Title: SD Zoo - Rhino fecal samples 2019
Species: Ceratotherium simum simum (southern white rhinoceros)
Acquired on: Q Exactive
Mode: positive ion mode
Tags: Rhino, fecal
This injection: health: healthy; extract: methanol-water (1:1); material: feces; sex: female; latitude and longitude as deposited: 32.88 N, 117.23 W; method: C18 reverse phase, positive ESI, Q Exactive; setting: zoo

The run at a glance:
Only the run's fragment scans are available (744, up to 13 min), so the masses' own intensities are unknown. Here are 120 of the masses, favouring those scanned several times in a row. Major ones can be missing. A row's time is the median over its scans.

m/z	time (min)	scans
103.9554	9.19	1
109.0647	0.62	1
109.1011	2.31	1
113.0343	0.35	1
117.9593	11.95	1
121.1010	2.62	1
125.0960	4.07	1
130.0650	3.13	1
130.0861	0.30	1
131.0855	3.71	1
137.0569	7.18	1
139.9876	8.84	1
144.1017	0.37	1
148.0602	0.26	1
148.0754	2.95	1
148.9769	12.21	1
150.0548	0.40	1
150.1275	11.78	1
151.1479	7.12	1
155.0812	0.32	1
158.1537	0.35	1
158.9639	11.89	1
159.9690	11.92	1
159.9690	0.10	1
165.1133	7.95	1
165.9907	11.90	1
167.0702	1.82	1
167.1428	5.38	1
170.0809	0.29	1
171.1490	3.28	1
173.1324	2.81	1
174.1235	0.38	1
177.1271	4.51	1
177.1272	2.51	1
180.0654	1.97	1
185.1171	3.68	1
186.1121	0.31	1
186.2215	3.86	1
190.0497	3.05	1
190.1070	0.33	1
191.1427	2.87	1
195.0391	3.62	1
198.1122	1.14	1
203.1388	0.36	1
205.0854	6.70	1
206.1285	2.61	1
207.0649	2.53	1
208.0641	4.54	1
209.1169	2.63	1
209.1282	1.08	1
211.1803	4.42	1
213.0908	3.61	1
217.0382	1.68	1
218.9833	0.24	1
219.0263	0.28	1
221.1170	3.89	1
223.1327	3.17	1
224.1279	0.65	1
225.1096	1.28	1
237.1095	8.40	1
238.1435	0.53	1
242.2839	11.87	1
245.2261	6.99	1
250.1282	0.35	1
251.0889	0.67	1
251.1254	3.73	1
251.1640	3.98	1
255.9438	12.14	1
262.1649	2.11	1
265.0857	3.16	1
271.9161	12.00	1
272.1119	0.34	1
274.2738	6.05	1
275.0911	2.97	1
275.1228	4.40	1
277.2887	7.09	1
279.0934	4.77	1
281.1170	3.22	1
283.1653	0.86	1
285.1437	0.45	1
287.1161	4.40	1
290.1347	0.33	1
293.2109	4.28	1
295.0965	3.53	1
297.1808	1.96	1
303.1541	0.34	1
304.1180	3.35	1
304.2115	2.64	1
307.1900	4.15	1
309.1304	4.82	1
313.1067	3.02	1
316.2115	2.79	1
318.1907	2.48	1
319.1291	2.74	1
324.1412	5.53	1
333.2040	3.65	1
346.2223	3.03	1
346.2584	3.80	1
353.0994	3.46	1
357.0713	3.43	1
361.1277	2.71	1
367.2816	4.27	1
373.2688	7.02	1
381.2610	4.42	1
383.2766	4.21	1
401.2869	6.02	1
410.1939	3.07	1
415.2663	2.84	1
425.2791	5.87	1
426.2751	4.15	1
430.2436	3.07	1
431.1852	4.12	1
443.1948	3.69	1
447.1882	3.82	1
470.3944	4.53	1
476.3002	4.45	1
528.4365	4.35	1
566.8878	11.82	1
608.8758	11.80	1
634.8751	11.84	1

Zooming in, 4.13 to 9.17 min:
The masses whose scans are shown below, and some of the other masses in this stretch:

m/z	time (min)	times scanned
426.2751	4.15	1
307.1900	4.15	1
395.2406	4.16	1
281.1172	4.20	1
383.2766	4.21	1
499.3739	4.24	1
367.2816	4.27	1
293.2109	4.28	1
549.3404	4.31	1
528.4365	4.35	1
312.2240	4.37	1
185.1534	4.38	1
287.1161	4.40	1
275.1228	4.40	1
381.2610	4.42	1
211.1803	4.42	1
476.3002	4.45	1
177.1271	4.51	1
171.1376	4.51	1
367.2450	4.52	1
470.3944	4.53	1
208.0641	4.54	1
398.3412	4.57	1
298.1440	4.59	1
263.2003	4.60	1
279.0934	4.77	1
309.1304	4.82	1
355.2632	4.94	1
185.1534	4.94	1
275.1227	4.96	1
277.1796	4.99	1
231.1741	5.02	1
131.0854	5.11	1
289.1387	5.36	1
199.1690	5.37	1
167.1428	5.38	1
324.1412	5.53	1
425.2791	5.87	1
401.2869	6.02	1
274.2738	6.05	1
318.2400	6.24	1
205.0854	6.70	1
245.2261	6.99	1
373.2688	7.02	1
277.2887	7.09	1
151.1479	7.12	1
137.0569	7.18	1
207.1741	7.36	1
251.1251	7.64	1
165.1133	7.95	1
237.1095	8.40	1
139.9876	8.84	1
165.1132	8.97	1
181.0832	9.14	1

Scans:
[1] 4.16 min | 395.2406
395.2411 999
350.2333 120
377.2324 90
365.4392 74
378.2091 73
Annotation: Best ion formula, uncertain: C20H36NaO6+. This scan alone may not settle the call.

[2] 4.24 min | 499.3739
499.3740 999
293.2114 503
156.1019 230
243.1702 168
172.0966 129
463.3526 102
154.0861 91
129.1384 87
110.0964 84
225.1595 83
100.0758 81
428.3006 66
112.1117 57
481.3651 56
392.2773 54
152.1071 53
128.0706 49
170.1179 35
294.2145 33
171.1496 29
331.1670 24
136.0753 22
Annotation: The ion is C27H51N2O6+. Confidence 0.95.
Annotated peaks:
m/z 100.0758 C5H10NO+
m/z 110.0964 C7H12N+
m/z 112.1117 C7H14N+
m/z 128.0706 C6H10NO2+
m/z 129.1384 C7H17N2+
m/z 136.0753 C8H10NO+
m/z 152.1071 C9H14NO+
m/z 154.0861 C8H12NO2+
m/z 156.1019 C8H14NO2+
m/z 170.1179 C9H16NO2+
m/z 171.1496 C9H19N2O+
m/z 172.0966 C8H14NO3+
m/z 225.1595 C12H21N2O2+
m/z 243.1702 C12H23N2O3+
m/z 293.2114 C18H29O3+
m/z 428.3006 C23H42NO6+ loss of C4H9N
m/z 463.3526 C27H47N2O4+ loss of 2 H2O
m/z 499.3740 precursor

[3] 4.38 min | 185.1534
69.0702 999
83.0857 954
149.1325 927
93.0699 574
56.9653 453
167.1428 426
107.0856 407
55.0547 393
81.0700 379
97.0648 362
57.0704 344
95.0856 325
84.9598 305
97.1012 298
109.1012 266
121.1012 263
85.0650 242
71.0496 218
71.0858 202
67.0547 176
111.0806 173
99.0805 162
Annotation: Likely delta-Undecalactone, CCCCCCC1CCCC(=O)O1 or a close isomer (C11H20O2, [M+H]+). Confidence 0.79.
Candidates, with the chance of each:
delta-Undecalactone, CCCCCCC1CCCC(=O)O1 as [M+H]+, p=17%
11-hydroxyundecanoic acid, O=C(O)CCCCCCCCCCO as [M+H-H2O]+, p=6%
CCCCCCC1(C)CCC(=O)O1 as [M+H]+, p=4%
not listed, p=73%
Annotated peaks:
m/z 55.0547 C4H7+ loss of C7H14O2
m/z 57.0704 C4H9+ loss of C7H12O2
m/z 67.0547 C5H7+ loss of C6H14O2
m/z 69.0702 C5H9+ loss of C6H12O2
m/z 71.0496 C4H7O+ loss of C7H14O
m/z 71.0858 C5H11+ loss of C6H10O2
m/z 81.0700 C6H9+ loss of C5H12O2
m/z 83.0857 C6H11+ loss of C5H10O2
m/z 85.0650 C5H9O+ loss of C6H12O
m/z 93.0699 C7H9+
m/z 95.0856 C7H11+ loss of C4H10O2
m/z 97.0648 C6H9O+ loss of C5H12O
m/z 97.1012 C7H13+ loss of C4H8O2
m/z 99.0805 C6H11O+ loss of C5H10O
m/z 107.0856 C8H11+
m/z 109.1012 C8H13+ loss of C3H8O2
m/z 111.0806 C7H11O+ loss of C4H10O
m/z 121.1012 C9H13+
m/z 149.1325 C11H17+ loss of 2 H2O
m/z 167.1428 C11H19O+ loss of H2O

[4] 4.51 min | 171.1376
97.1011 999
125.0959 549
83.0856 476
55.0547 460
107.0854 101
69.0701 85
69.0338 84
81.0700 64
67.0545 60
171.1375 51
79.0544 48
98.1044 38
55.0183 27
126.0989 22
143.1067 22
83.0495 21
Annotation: The ion is C10H19O2+. Confidence 1.00.
Annotated peaks:
m/z 55.0547 C4H7+ loss of C6H12O2
m/z 67.0545 C5H7+ loss of C5H12O2
m/z 69.0338 C4H5O+ loss of C6H14O
m/z 69.0701 C5H9+ loss of C5H10O2
m/z 79.0544 C6H7+
m/z 81.0700 C6H9+ loss of C4H10O2
m/z 83.0856 C6H11+ loss of C4H8O2
m/z 97.1011 C7H13+ loss of C3H6O2
m/z 107.0854 C8H11+
m/z 125.0959 C8H13O+ loss of C2H6O
m/z 171.1375 precursor

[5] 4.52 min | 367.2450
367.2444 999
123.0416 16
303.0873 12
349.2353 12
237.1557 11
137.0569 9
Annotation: [M+Na]+ of C19H36O5: bempedoic acid, CC(C)(CCCCCC(O)CCCCCC(C)(C)C(=O)O)C(=O)O, or an isomer much like it. Confidence 0.95.
Annotated peaks:
m/z 123.0416 C5H8NaO2+
m/z 137.0569 C6H10NaO2+
m/z 349.2353 C19H34NaO4+ loss of H2O
m/z 367.2444 precursor

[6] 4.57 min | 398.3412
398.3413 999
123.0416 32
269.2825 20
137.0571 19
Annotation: Best ion formula, uncertain: C27H44NO+. Another ion of the same compound would help confirm this.

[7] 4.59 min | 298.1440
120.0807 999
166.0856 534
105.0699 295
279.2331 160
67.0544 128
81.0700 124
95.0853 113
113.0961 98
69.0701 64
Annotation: Ion C18H20NO3+, likely [M+H]+ of C18H19NO3; structure open. Confidence 0.96. Likely class: Carboxylic acids and derivatives.
Annotated peaks:
m/z 67.0544 C5H7+
m/z 69.0701 C5H9+
m/z 81.0700 C6H9+
m/z 95.0853 C7H11+
m/z 105.0699 C8H9+ loss of C10H11NO3
m/z 113.0961 C7H13O+ loss of C11H7NO2
m/z 120.0807 C8H10N+ loss of C10H10O3
m/z 166.0856 C9H12NO2+ loss of C9H8O

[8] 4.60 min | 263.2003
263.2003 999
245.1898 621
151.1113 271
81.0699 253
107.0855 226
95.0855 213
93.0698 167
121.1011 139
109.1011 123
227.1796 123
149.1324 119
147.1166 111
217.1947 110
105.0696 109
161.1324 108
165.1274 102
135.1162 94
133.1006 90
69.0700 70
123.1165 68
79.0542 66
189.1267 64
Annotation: The ion is C17H27O2+. Confidence 1.00.
Annotated peaks:
m/z 69.0700 C5H9+ loss of C12H18O2
m/z 79.0542 C6H7+ loss of C11H20O2
m/z 81.0699 C6H9+ loss of C11H18O2
m/z 93.0698 C7H9+ loss of C10H18O2
m/z 95.0855 C7H11+ loss of C10H16O2
m/z 105.0696 C8H9+ loss of C9H18O2
m/z 107.0855 C8H11+ loss of C9H16O2
m/z 109.1011 C8H13+ loss of C9H14O2
m/z 121.1011 C9H13+ loss of C8H14O2
m/z 123.1165 C9H15+ loss of C8H12O2
m/z 133.1006 C10H13+ loss of C7H14O2
m/z 135.1162 C10H15+ loss of C7H12O2
m/z 147.1166 C11H15+ loss of C6H12O2
m/z 149.1324 C11H17+ loss of C6H10O2
m/z 151.1113 C10H15O+ loss of C7H12O
m/z 161.1324 C12H17+ loss of C5H10O2
m/z 165.1274 C11H17O+ loss of C6H10O
m/z 189.1267 C13H17O+ loss of C4H10O
m/z 217.1947 C16H25+ loss of CH2O2
m/z 227.1796 C17H23+ loss of 2 H2O
m/z 245.1898 C17H25O+ loss of H2O
m/z 263.2003 precursor

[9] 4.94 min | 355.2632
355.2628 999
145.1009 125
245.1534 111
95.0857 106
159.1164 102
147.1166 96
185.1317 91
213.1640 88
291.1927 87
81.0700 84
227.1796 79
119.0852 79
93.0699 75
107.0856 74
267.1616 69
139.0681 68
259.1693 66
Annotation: Ion C24H35O2+, likely [M+H-2H2O]+ of C24H38O4; structure open. Confidence 0.91.
Annotated peaks:
m/z 81.0700 C6H9+
m/z 93.0699 C7H9+
m/z 95.0857 C7H11+
m/z 107.0856 C8H11+
m/z 119.0852 C9H11+
m/z 145.1009 C11H13+
m/z 147.1166 C11H15+
m/z 159.1164 C12H15+ loss of C12H20O2
m/z 185.1317 C14H17+ loss of C10H18O2
m/z 213.1640 C16H21+ loss of C8H14O2
m/z 227.1796 C17H23+ loss of C7H12O2
m/z 245.1534 C16H21O2+ loss of C8H14
m/z 259.1693 C17H23O2+ loss of C7H12
m/z 355.2628 precursor

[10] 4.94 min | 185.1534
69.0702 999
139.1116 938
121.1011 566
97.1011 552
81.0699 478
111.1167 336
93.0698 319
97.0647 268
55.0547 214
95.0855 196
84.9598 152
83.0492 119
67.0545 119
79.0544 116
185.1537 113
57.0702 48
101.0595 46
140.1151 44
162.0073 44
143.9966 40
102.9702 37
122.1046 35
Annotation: The ion is C11H21O2+. Confidence 1.00.
Annotated peaks:
m/z 55.0547 C4H7+ loss of C7H14O2
m/z 57.0702 C4H9+ loss of C7H12O2
m/z 67.0545 C5H7+ loss of C6H14O2
m/z 69.0702 C5H9+ loss of C6H12O2
m/z 79.0544 C6H7+
m/z 81.0699 C6H9+ loss of C5H12O2
m/z 83.0492 C5H7O+ loss of C6H14O
m/z 93.0698 C7H9+
m/z 95.0855 C7H11+ loss of C4H10O2
m/z 97.0647 C6H9O+ loss of C5H12O
m/z 97.1011 C7H13+ loss of C4H8O2
m/z 101.0595 C5H9O2+ loss of C6H12
m/z 111.1167 C8H15+ loss of C3H6O2
m/z 121.1011 C9H13+
m/z 139.1116 C9H15O+ loss of C2H6O
m/z 185.1537 precursor

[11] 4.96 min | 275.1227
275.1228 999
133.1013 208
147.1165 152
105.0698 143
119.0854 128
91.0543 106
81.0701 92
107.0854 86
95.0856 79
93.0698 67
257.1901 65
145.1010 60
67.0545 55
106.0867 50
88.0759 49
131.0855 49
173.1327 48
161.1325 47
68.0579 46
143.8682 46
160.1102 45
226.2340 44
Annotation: Small ions: 173.1327 C13H17+, 161.1325 C12H17+, 147.1165 C11H15+, 145.1010 C11H13+, 133.1013 C10H13+, 131.0855 C10H11+, 119.0854 C9H11+, 107.0854 C8H11+, 106.0867 C4H12NO2+, 105.0698 C8H9+, 95.0856 C7H11+, 93.0698 C7H9+, 91.0543 C7H7+, 88.0759 C4H10NO+, 81.0701 C6H9+, 67.0545 C5H7+. Commonly read as 91.0543 (benzyl or tropylium), though other structures fit. Formula candidates: C11H19N2O6+, score 0.12.

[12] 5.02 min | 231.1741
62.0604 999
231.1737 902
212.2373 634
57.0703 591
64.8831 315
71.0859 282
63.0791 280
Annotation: The ion is C16H23O+. This scan alone may not settle the call.

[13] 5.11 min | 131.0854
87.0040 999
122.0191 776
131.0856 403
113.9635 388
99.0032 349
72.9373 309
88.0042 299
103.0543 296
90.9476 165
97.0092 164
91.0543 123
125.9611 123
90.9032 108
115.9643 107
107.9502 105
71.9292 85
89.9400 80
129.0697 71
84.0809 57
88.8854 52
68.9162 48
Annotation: Best ion formula, uncertain: C10H11+. Some main peaks are unassigned, so the spectrum may be mixed.

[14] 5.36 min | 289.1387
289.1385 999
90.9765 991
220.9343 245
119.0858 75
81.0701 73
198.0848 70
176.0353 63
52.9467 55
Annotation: Small ions: 119.0858 C9H11+, 81.0701 C6H9+.

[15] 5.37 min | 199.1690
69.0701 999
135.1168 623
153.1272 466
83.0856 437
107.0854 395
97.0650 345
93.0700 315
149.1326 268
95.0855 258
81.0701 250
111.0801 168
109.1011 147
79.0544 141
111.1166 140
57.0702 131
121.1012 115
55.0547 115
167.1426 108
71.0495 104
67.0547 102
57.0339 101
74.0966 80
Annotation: The ion is C12H23O2+. Confidence 1.00.
Annotated peaks:
m/z 55.0547 C4H7+ loss of C8H16O2
m/z 57.0339 C3H5O+ loss of C9H18O
m/z 57.0702 C4H9+ loss of C8H14O2
m/z 67.0547 C5H7+ loss of C7H16O2
m/z 69.0701 C5H9+ loss of C7H14O2
m/z 71.0495 C4H7O+ loss of C8H16O
m/z 79.0544 C6H7+
m/z 81.0701 C6H9+ loss of C6H14O2
m/z 83.0856 C6H11+ loss of C6H12O2
m/z 93.0700 C7H9+
m/z 95.0855 C7H11+ loss of C5H12O2
m/z 97.0650 C6H9O+ loss of C6H14O
m/z 107.0854 C8H11+
m/z 109.1011 C8H13+ loss of C4H10O2
m/z 111.0801 C7H11O+ loss of C5H12O
m/z 111.1166 C8H15+ loss of C4H8O2
m/z 121.1012 C9H13+
m/z 135.1168 C10H15+
m/z 149.1326 C11H17+
m/z 153.1272 C10H17O+ loss of C2H6O
m/z 167.1426 C11H19O+ loss of CH4O

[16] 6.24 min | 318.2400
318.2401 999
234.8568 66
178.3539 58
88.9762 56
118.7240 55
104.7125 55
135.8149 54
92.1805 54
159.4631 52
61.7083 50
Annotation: The ion is C18H33NNaO2+. Another ion of the same compound would help confirm this.

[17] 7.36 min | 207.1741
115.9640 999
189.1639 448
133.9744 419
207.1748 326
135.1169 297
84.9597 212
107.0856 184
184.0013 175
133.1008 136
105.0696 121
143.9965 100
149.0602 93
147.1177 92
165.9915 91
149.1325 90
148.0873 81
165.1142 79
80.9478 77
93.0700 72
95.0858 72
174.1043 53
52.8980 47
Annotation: Best ion formula, uncertain: C14H23O+. Some main peaks are unassigned, so the spectrum may be mixed.

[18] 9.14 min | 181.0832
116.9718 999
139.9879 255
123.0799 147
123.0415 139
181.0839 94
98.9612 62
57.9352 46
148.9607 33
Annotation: Best ion formula, uncertain: C8H14NaO3+. Possibly formed in the source. Some main peaks are unassigned, so the spectrum may be mixed.

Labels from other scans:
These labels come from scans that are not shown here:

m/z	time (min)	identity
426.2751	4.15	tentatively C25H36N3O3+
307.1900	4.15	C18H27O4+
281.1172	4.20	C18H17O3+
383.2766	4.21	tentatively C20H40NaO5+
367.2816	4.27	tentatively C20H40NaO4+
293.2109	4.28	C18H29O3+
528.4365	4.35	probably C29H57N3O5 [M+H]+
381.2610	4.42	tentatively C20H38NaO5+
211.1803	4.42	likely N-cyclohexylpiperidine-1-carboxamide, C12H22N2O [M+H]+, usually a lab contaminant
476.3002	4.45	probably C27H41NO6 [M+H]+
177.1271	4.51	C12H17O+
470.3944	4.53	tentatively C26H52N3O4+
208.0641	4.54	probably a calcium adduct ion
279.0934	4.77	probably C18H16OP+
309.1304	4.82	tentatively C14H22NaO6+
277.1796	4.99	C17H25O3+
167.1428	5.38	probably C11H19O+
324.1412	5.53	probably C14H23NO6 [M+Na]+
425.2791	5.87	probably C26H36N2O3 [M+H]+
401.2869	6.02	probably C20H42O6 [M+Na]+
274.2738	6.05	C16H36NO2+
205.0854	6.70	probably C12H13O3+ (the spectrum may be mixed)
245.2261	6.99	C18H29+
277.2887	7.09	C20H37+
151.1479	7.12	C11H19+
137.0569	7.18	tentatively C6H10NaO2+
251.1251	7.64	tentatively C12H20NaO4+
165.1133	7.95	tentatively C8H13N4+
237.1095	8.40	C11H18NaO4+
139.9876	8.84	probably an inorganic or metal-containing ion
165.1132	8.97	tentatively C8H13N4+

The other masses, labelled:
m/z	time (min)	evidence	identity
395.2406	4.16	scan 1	tentatively C20H36NaO6+
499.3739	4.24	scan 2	C27H51N2O6+
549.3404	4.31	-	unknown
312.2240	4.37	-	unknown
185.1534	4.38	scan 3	likely delta-Undecalactone or an isomer, C11H20O2 [M+H]+
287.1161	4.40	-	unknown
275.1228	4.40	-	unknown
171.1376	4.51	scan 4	C10H19O2+
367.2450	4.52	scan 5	bempedoic acid or an isomer, C19H36O5 [M+Na]+
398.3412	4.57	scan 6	tentatively C27H44NO+
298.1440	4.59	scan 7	probably C18H19NO3 [M+H]+
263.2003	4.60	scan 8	C17H27O2+
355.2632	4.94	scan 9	probably C24H38O4 [M+H-2H2O]+
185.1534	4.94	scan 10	C11H21O2+
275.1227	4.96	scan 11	unknown
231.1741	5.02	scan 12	probably C16H23O+
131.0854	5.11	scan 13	tentatively C10H11+ (the spectrum may be mixed)
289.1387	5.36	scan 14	unknown
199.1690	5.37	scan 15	C12H23O2+
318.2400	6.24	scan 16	probably C18H33NNaO2+
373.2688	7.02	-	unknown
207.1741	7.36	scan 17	tentatively C14H23O+ (the spectrum may be mixed)
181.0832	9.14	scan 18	tentatively C8H14NaO3+ (the spectrum may be mixed)